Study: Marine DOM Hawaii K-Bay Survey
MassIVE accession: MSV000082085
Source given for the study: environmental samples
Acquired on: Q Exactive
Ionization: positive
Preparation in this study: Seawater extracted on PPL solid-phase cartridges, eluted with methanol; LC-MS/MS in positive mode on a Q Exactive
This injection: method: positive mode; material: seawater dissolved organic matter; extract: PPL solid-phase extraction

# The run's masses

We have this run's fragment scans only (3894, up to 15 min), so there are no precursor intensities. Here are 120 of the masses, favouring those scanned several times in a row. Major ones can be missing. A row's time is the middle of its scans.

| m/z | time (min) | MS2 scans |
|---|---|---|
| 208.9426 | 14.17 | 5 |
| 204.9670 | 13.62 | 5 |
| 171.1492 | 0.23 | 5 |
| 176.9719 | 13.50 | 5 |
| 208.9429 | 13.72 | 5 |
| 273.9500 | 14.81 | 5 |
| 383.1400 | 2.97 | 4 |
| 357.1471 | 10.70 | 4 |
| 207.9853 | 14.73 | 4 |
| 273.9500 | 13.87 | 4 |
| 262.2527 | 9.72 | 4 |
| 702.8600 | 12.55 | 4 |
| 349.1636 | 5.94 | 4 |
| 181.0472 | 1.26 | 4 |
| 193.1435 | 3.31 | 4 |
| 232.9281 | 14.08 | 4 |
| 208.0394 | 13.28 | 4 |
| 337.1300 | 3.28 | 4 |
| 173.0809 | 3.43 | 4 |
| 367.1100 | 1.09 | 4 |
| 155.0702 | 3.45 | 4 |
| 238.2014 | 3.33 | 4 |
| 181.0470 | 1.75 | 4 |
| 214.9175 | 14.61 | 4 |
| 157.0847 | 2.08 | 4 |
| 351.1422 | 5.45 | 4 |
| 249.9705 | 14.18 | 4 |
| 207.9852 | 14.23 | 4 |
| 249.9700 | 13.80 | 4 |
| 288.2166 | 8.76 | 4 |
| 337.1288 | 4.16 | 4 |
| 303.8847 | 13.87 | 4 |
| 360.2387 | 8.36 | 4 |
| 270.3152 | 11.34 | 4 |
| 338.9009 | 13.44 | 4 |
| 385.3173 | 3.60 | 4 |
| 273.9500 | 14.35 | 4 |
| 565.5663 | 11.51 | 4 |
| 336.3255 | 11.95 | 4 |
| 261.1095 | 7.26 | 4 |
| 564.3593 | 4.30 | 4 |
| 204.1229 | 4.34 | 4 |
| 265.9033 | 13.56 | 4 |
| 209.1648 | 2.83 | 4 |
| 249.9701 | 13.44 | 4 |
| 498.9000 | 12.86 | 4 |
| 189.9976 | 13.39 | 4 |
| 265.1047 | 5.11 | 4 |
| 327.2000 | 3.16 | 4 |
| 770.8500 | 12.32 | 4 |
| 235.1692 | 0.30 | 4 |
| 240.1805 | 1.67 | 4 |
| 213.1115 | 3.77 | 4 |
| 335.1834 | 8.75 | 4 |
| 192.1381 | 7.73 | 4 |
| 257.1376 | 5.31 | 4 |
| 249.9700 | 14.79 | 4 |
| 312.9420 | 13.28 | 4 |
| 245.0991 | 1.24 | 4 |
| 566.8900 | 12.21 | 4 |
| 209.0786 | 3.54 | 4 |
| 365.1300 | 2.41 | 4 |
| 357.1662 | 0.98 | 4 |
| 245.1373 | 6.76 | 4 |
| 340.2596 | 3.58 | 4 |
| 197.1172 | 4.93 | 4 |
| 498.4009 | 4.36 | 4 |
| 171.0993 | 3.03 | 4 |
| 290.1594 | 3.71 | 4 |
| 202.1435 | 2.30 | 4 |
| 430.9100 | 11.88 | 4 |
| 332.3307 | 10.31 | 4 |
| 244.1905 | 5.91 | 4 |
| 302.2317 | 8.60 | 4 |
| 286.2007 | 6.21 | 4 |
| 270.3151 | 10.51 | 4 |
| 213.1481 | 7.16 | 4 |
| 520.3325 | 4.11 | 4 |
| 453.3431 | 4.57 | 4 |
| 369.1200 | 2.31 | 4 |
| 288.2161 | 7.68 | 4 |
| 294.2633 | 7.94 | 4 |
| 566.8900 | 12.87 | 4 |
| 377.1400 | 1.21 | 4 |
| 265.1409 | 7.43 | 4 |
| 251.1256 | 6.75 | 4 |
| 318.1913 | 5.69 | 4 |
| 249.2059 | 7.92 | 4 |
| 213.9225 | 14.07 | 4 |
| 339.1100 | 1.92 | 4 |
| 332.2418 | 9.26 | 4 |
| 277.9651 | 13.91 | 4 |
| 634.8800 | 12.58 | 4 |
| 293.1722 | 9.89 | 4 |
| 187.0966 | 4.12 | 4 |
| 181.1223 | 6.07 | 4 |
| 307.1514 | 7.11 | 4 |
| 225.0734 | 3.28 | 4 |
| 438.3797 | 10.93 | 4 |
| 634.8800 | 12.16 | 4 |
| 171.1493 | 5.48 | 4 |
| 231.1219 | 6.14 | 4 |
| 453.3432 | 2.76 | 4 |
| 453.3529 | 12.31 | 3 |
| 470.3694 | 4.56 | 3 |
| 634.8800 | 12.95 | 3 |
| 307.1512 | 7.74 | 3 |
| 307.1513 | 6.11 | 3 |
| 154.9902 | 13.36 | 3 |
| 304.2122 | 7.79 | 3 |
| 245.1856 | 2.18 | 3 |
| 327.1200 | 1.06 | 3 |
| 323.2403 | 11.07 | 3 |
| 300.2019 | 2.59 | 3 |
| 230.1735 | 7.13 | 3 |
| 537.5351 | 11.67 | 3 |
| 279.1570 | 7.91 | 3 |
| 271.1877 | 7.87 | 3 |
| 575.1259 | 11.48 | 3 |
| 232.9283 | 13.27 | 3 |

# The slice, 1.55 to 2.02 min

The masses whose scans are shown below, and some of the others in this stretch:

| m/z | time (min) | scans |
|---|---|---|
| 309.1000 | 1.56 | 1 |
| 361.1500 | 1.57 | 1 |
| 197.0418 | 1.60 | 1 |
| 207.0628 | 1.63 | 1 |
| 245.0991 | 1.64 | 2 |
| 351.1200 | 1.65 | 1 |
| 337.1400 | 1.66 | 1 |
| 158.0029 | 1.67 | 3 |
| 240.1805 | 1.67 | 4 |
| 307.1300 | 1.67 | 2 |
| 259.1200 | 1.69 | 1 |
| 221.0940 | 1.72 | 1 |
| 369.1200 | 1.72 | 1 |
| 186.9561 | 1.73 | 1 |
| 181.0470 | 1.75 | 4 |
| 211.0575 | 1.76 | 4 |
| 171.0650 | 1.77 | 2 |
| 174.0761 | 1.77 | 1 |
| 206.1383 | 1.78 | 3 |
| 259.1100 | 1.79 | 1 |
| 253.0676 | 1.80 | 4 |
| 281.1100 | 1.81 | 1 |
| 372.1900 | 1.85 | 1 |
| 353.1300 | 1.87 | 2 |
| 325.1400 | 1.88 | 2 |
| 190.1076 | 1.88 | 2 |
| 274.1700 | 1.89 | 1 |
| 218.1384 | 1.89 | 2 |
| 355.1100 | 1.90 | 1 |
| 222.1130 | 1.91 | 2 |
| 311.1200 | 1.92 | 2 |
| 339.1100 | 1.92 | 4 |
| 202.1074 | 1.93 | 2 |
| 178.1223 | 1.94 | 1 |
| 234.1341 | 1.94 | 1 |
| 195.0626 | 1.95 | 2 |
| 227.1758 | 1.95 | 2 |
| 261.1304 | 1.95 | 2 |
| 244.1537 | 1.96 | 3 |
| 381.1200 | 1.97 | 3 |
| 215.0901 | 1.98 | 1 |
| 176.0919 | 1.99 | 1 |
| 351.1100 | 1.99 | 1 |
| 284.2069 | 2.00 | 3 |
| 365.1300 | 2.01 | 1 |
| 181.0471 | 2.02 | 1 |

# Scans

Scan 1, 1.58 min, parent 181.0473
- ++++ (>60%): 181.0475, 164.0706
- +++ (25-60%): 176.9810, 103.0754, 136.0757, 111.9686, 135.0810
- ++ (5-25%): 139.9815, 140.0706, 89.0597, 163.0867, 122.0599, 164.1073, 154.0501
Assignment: Low-mass fragments fit 89.0597 C4H9O2+. Possible markers: 89.0597 (polyethylene glycol unit).

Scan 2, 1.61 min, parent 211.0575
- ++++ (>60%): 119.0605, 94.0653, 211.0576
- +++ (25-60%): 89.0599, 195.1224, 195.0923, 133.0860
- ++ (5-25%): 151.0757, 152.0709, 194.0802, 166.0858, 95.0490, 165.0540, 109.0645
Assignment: Low-mass fragments fit 119.0605 C7H7N2+, 89.0599 C4H9O2+. Possible markers: 89.0599 (polyethylene glycol unit).

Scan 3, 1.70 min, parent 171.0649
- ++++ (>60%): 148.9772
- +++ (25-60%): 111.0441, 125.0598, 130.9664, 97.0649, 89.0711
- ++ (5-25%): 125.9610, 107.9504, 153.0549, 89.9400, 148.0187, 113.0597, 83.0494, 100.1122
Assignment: Likely formula C8H10O4 ([M+H]+, ion C8H11O4+). Some main peaks are unassigned, so the spectrum may be mixed.

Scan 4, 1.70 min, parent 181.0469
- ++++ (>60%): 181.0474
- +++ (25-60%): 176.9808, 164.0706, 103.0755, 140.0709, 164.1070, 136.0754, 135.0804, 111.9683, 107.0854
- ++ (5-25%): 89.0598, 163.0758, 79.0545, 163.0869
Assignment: Low-mass fragments fit 89.0598 C4H9O2+, 79.0545 C6H7+. Possible markers: 89.0598 (polyethylene glycol unit).

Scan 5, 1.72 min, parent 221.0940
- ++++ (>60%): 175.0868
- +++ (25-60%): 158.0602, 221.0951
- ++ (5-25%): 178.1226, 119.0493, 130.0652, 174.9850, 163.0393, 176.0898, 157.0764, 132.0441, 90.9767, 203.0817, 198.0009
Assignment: Low-mass fragments fit 157.0764 C10H9N2+, 130.0652 C9H8N+. Possible markers: 130.0652 (indole methylene).

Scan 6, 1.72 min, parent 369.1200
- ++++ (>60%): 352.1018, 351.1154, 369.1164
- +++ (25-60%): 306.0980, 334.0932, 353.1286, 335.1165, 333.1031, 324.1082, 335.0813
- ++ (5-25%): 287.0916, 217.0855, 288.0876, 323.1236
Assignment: No confident match or formula.

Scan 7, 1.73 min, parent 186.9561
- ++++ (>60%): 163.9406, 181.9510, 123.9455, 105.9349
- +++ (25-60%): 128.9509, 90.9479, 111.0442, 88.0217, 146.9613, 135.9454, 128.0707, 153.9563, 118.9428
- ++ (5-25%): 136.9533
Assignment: Reads as inorganic or metal-containing ion. (p = 0.80)

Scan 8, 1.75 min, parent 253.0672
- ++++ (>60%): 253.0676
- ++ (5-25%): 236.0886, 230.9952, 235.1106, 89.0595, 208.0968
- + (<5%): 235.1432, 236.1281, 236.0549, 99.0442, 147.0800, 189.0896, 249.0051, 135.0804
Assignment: Low-mass fragments fit 89.0595 C4H9O2+. Possible markers: 89.0595 (polyethylene glycol unit).

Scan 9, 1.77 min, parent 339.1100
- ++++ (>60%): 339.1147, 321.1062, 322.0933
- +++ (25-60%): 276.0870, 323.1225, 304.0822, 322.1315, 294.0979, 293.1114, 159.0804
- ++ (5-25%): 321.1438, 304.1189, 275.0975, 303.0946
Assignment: Unknown.

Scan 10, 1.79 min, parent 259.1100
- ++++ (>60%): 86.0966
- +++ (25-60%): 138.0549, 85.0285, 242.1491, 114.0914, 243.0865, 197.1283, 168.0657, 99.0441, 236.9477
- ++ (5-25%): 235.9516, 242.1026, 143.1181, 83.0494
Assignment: Low-mass fragments fit 86.0966 C5H12N+, 85.0285 C4H5O2+, 83.0494 C5H7O+. Possible markers: 86.0966 (leucine or isoleucine immonium).

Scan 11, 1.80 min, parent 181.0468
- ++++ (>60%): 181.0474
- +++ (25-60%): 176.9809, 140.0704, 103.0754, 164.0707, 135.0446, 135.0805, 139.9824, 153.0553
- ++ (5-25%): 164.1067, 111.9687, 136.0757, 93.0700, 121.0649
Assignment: Not annotated.

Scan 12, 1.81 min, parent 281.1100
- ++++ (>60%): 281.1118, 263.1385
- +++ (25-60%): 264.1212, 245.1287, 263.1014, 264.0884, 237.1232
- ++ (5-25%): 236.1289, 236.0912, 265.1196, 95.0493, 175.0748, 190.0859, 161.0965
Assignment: No confident match or formula.

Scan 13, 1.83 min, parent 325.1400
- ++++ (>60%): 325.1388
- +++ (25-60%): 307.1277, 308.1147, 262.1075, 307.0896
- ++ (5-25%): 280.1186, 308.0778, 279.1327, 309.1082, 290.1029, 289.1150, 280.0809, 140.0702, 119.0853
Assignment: Neutral losses: NH3 to 308.1147, H2O + NH3 to 290.1029, CH3NO to 280.1186. Ranked ion formulas (unconfirmed): C15H21N2O6+ 0.75. Top candidate: [M+H]+ of C15H20N2O6. Assuming C15H21N2O6+: fragments: 309.1082 C14H17N2O6+, 308.1147 C15H18NO6+, 307.1277 C15H19N2O5+, 290.1029 C15H16NO5+, 280.1186 C14H18NO5+, 280.0809 C13H14NO6+, 279.1327 C14H19N2O4+, 262.1075 C14H16NO4+, 140.0702 C7H10NO2+, 119.0853 C9H11+.

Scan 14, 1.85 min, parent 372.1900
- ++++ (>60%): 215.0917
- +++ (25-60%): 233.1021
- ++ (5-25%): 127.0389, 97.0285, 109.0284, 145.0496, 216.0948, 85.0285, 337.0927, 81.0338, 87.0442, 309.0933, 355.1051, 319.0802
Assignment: Low-mass fragments fit 87.0442 C4H7O2+, 85.0285 C4H5O2+, 81.0338 C5H5O+.

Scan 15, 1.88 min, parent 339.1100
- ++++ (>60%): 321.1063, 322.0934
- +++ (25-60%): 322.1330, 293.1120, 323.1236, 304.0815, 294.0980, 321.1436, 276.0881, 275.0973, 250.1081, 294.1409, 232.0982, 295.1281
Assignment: No annotation.

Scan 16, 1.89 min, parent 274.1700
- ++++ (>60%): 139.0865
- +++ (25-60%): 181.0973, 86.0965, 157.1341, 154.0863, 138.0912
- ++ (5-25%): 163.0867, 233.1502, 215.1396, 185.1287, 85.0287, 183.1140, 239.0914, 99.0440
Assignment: Low-mass fragments fit 157.1341 C8H17N2O+, 86.0965 C5H12N+. Possible markers: 86.0965 (leucine or isoleucine immonium).

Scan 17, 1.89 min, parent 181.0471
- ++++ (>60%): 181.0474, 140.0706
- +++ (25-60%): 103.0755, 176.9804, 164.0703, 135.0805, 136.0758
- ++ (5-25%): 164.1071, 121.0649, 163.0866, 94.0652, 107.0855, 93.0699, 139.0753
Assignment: No annotation.

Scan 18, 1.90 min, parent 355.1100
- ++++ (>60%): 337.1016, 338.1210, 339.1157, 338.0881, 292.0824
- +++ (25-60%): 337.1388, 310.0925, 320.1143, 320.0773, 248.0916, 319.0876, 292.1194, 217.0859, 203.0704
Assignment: Not annotated.

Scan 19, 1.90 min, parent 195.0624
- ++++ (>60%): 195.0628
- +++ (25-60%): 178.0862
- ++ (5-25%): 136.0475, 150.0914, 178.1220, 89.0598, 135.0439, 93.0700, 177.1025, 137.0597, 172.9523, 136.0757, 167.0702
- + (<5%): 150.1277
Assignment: Composition C8H12NaO4+; not identified further. This ion alone may not settle the call.

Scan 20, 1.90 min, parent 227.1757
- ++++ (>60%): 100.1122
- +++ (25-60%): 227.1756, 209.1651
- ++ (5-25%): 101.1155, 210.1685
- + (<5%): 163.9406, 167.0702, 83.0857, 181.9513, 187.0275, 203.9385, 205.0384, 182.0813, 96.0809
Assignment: Likely formula C12H22N2O2 ([M+H]+, ion C12H23N2O2+). This scan alone may not settle the call. (p = 0.81).
Assigned peaks:
  227.1756 C12H23N2O2+ precursor
  209.1651 C12H21N2O+ (loss of H2O)
  100.1122 C6H14N+
Ranked candidates for C12H22N2O2 [M+H]+:
  39% 1,8-diazacyclotetradecane-2,7-dione, O=C1CCCCC(=O)NCCCCCCN1
  61% something else

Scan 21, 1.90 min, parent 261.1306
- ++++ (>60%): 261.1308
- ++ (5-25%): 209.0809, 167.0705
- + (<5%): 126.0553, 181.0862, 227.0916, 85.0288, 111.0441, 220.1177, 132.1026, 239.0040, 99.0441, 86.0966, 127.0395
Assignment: Low-mass fragments fit 126.0553 C6H8NO2+, 86.0966 C5H12N+. Possible markers: 86.0966 (leucine or isoleucine immonium).

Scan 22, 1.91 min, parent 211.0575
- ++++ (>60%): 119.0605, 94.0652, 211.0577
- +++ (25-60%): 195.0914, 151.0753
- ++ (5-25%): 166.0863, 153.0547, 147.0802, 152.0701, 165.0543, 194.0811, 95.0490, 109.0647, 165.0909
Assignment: Low-mass fragments fit 119.0605 C7H7N2+.

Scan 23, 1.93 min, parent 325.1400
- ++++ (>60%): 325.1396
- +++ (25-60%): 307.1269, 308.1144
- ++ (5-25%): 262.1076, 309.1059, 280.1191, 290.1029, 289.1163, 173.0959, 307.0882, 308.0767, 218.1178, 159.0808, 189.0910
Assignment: Likely formula C15H20N2O6 ([M+H]+, ion C15H21N2O6+). (p = 0.78).
Assigned peaks:
  325.1396 C15H21N2O6+ precursor
  308.1144 C15H18NO6+ (loss of NH3)
  290.1029 C15H16NO5+ (loss of H2O + NH3)
  280.1191 C14H18NO5+ (loss of CH3NO)
  262.1076 C14H16NO4+ (loss of CH5NO2)
  218.1178 C13H16NO2+
  189.0910 C12H13O2+
  173.0959 C12H13O+
  159.0808 C11H11O+

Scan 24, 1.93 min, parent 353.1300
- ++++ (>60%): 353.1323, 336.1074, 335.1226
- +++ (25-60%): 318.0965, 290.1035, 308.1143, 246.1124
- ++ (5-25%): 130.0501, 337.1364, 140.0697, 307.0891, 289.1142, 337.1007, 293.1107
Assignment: Neutral losses: C2H6O to 307.0891, CH2O2 + H2O to 289.1142. Low-mass fragments fit 130.0501 C5H8NO3+. Ranked ion formulas (unconfirmed): C14H22N2NaO7+ 0.43; C20H21N2O2S+ 0.29.

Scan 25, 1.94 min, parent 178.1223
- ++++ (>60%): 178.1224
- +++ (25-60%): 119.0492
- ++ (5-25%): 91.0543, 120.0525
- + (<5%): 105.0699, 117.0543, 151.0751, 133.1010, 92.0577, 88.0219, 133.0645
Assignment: Composition C11H16NO+; not identified further. (p = 1.00).
Assigned peaks:
  178.1224 C11H16NO+ precursor
  119.0492 C8H7O+ (loss of C3H9N)
  91.0543 C7H7+ (loss of C4H9NO)

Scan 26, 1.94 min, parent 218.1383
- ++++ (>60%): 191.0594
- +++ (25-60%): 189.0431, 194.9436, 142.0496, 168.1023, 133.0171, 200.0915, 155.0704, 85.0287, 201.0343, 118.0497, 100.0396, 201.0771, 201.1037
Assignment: Ion formula probably C10H20NO4+. The call may need more than this one scan. Some main peaks are unassigned, so the spectrum may be mixed.

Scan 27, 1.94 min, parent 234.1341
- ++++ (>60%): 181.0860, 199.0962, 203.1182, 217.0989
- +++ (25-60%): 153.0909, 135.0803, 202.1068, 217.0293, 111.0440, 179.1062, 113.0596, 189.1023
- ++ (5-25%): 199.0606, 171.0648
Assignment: Ion formula probably C10H20NO5+. (p = 0.57).
Assigned peaks:
  202.1068 C9H16NO4+ (loss of CH4O)
  199.0962 C10H15O4+ (loss of H2O + NH3)
  181.0860 C10H13O3+ (loss of 2 H2O + NH3)
  171.0648 C8H11O4+
  153.0909 C9H13O2+
  135.0803 C9H11O+
  113.0596 C6H9O2+
  111.0440 C6H7O2+

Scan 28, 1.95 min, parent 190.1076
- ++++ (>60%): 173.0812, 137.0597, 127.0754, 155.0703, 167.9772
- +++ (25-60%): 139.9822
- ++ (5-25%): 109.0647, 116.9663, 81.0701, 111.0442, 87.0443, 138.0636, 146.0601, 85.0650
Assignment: Likely formula C8H12O4 ([M+NH4]+, ion C8H16NO4+). (p = 0.92).
Assigned peaks:
  173.0812 C8H13O4+ (loss of NH3)
  155.0703 C8H11O3+ (loss of H2O + NH3)
  137.0597 C8H9O2+ (loss of 2 H2O + NH3)
  127.0754 C7H11O2+ (loss of CH5NO2)
  111.0442 C6H7O2+
  109.0647 C7H9O+
  87.0443 C4H7O2+
  85.0650 C5H9O+
  81.0701 C6H9+

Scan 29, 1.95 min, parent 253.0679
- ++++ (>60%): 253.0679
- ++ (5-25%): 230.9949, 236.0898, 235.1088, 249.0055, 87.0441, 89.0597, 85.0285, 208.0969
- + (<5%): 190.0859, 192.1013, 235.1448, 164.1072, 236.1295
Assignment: Low-mass fragments fit 89.0597 C4H9O2+, 87.0441 C4H7O2+, 85.0285 C4H5O2+. Possible markers: 89.0597 (polyethylene glycol unit).

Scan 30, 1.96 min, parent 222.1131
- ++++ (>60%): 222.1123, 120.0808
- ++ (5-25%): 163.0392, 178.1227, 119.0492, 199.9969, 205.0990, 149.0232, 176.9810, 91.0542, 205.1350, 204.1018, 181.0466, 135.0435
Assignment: Likely formula C12H15NO3 ([M+H]+, ion C12H16NO3+). (p = 0.77).
Assigned peaks:
  222.1123 C12H16NO3+ precursor
  204.1018 C12H14NO2+ (loss of H2O)
  178.1227 C11H16NO+ (loss of CO2)
  163.0392 C9H7O3+ (loss of C3H9N)
  149.0232 C8H5O3+ (loss of C4H11N)
  135.0435 C8H7O2+ (loss of C4H9NO)
  120.0808 C8H10N+
  119.0492 C8H7O+
  91.0542 C7H7+

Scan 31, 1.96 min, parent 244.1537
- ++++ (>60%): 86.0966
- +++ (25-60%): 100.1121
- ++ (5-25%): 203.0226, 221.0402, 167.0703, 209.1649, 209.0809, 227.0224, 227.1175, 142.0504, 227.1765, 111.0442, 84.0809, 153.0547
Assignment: Low-mass fragments fit 142.0504 C6H8NO3+, 100.1121 C6H14N+, 86.0966 C5H12N+, 84.0809 C5H10N+. Possible markers: 86.0966 (leucine or isoleucine immonium). Ranked ion formulas (unconfirmed): C12H22NO4+ 0.16.

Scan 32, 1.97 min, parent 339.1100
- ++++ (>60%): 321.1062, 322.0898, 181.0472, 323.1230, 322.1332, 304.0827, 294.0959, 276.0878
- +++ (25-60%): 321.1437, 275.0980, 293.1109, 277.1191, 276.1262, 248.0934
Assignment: No annotation.

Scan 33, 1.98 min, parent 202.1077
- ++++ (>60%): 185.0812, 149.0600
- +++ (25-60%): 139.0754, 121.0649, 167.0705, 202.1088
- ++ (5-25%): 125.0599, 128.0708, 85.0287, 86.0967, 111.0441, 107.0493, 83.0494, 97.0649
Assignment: Composition C9H16NO4+; not identified further. (p = 0.97).
Assigned peaks:
  202.1088 C9H16NO4+ precursor
  185.0812 C9H13O4+ (loss of NH3)
  167.0705 C9H11O3+ (loss of H2O + NH3)
  149.0600 C9H9O2+ (loss of 2 H2O + NH3)
  139.0754 C8H11O2+ (loss of CH5NO2)
  128.0708 C6H10NO2+ (loss of C3H6O2)
  125.0599 C7H9O2+ (loss of C2H7NO2)
  121.0649 C8H9O+
  111.0441 C6H7O2+ (loss of C3H9NO2)
  107.0493 C7H7O+
  97.0649 C6H9O+
  86.0967 C5H12N+
  85.0287 C4H5O2+
  83.0494 C5H7O+

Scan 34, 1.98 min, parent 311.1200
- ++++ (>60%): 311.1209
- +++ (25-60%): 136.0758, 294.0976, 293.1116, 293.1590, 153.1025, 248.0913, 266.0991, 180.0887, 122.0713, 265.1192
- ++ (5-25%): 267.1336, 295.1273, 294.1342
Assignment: Neutral losses: CH3NO to 266.0991. Low-mass fragments fit 153.1025 C8H13N2O+.

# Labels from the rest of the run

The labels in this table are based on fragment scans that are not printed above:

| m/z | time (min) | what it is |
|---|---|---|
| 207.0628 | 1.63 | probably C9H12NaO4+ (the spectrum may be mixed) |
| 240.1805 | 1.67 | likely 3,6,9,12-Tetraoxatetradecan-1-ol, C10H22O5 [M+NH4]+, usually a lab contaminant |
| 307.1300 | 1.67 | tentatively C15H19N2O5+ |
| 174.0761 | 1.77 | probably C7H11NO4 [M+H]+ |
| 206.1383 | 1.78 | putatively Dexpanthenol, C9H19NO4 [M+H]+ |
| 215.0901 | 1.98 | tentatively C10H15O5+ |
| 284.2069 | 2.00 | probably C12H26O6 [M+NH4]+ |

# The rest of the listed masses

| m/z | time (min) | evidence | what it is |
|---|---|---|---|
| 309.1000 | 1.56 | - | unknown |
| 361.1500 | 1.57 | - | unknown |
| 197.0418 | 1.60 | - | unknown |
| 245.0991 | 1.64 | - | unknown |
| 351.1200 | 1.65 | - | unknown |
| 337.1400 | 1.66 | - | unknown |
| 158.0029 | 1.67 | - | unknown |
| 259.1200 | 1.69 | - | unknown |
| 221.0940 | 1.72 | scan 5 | unknown |
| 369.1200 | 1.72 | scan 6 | unknown |
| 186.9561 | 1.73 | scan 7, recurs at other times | probably an inorganic or metal-containing ion (perhaps background, or a peak's tail) |
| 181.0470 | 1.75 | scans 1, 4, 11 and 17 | unknown |
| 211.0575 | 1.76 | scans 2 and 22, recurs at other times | unknown (perhaps background, or a peak's tail) |
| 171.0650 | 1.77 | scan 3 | probably C8H10O4 [M+H]+ (the spectrum may be mixed) |
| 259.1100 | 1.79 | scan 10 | unknown |
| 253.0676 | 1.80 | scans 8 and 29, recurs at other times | unknown (perhaps background, or a peak's tail) |
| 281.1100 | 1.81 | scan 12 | unknown |
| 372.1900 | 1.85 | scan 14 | unknown |
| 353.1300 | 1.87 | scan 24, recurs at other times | unknown (perhaps background, or a peak's tail) |
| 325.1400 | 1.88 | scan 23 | probably C15H20N2O6 [M+H]+ |
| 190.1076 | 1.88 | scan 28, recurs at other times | probably C8H12O4 [M+NH4]+ (perhaps background, or a peak's tail) |
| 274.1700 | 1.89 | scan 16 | unknown |
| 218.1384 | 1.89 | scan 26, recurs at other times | tentatively C10H20NO4+ (the spectrum may be mixed) (perhaps background, or a peak's tail) |
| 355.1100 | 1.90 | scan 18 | unknown |
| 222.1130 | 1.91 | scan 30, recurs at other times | probably C12H15NO3 [M+H]+ (perhaps background, or a peak's tail) |
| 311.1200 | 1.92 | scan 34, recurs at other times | unknown (perhaps background, or a peak's tail) |
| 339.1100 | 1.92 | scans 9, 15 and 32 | unknown |
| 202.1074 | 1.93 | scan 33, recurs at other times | C9H16NO4+ (perhaps background, or a peak's tail) |
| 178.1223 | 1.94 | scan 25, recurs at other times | C11H16NO+ (perhaps background, or a peak's tail) |
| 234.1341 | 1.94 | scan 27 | tentatively C10H20NO5+ |
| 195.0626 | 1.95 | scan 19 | probably C8H12NaO4+ |
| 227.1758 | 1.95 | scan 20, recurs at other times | probably C12H22N2O2 [M+H]+ (perhaps background, or a peak's tail) |
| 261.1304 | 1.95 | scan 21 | unknown |
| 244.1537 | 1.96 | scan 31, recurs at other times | unknown (perhaps background, or a peak's tail) |
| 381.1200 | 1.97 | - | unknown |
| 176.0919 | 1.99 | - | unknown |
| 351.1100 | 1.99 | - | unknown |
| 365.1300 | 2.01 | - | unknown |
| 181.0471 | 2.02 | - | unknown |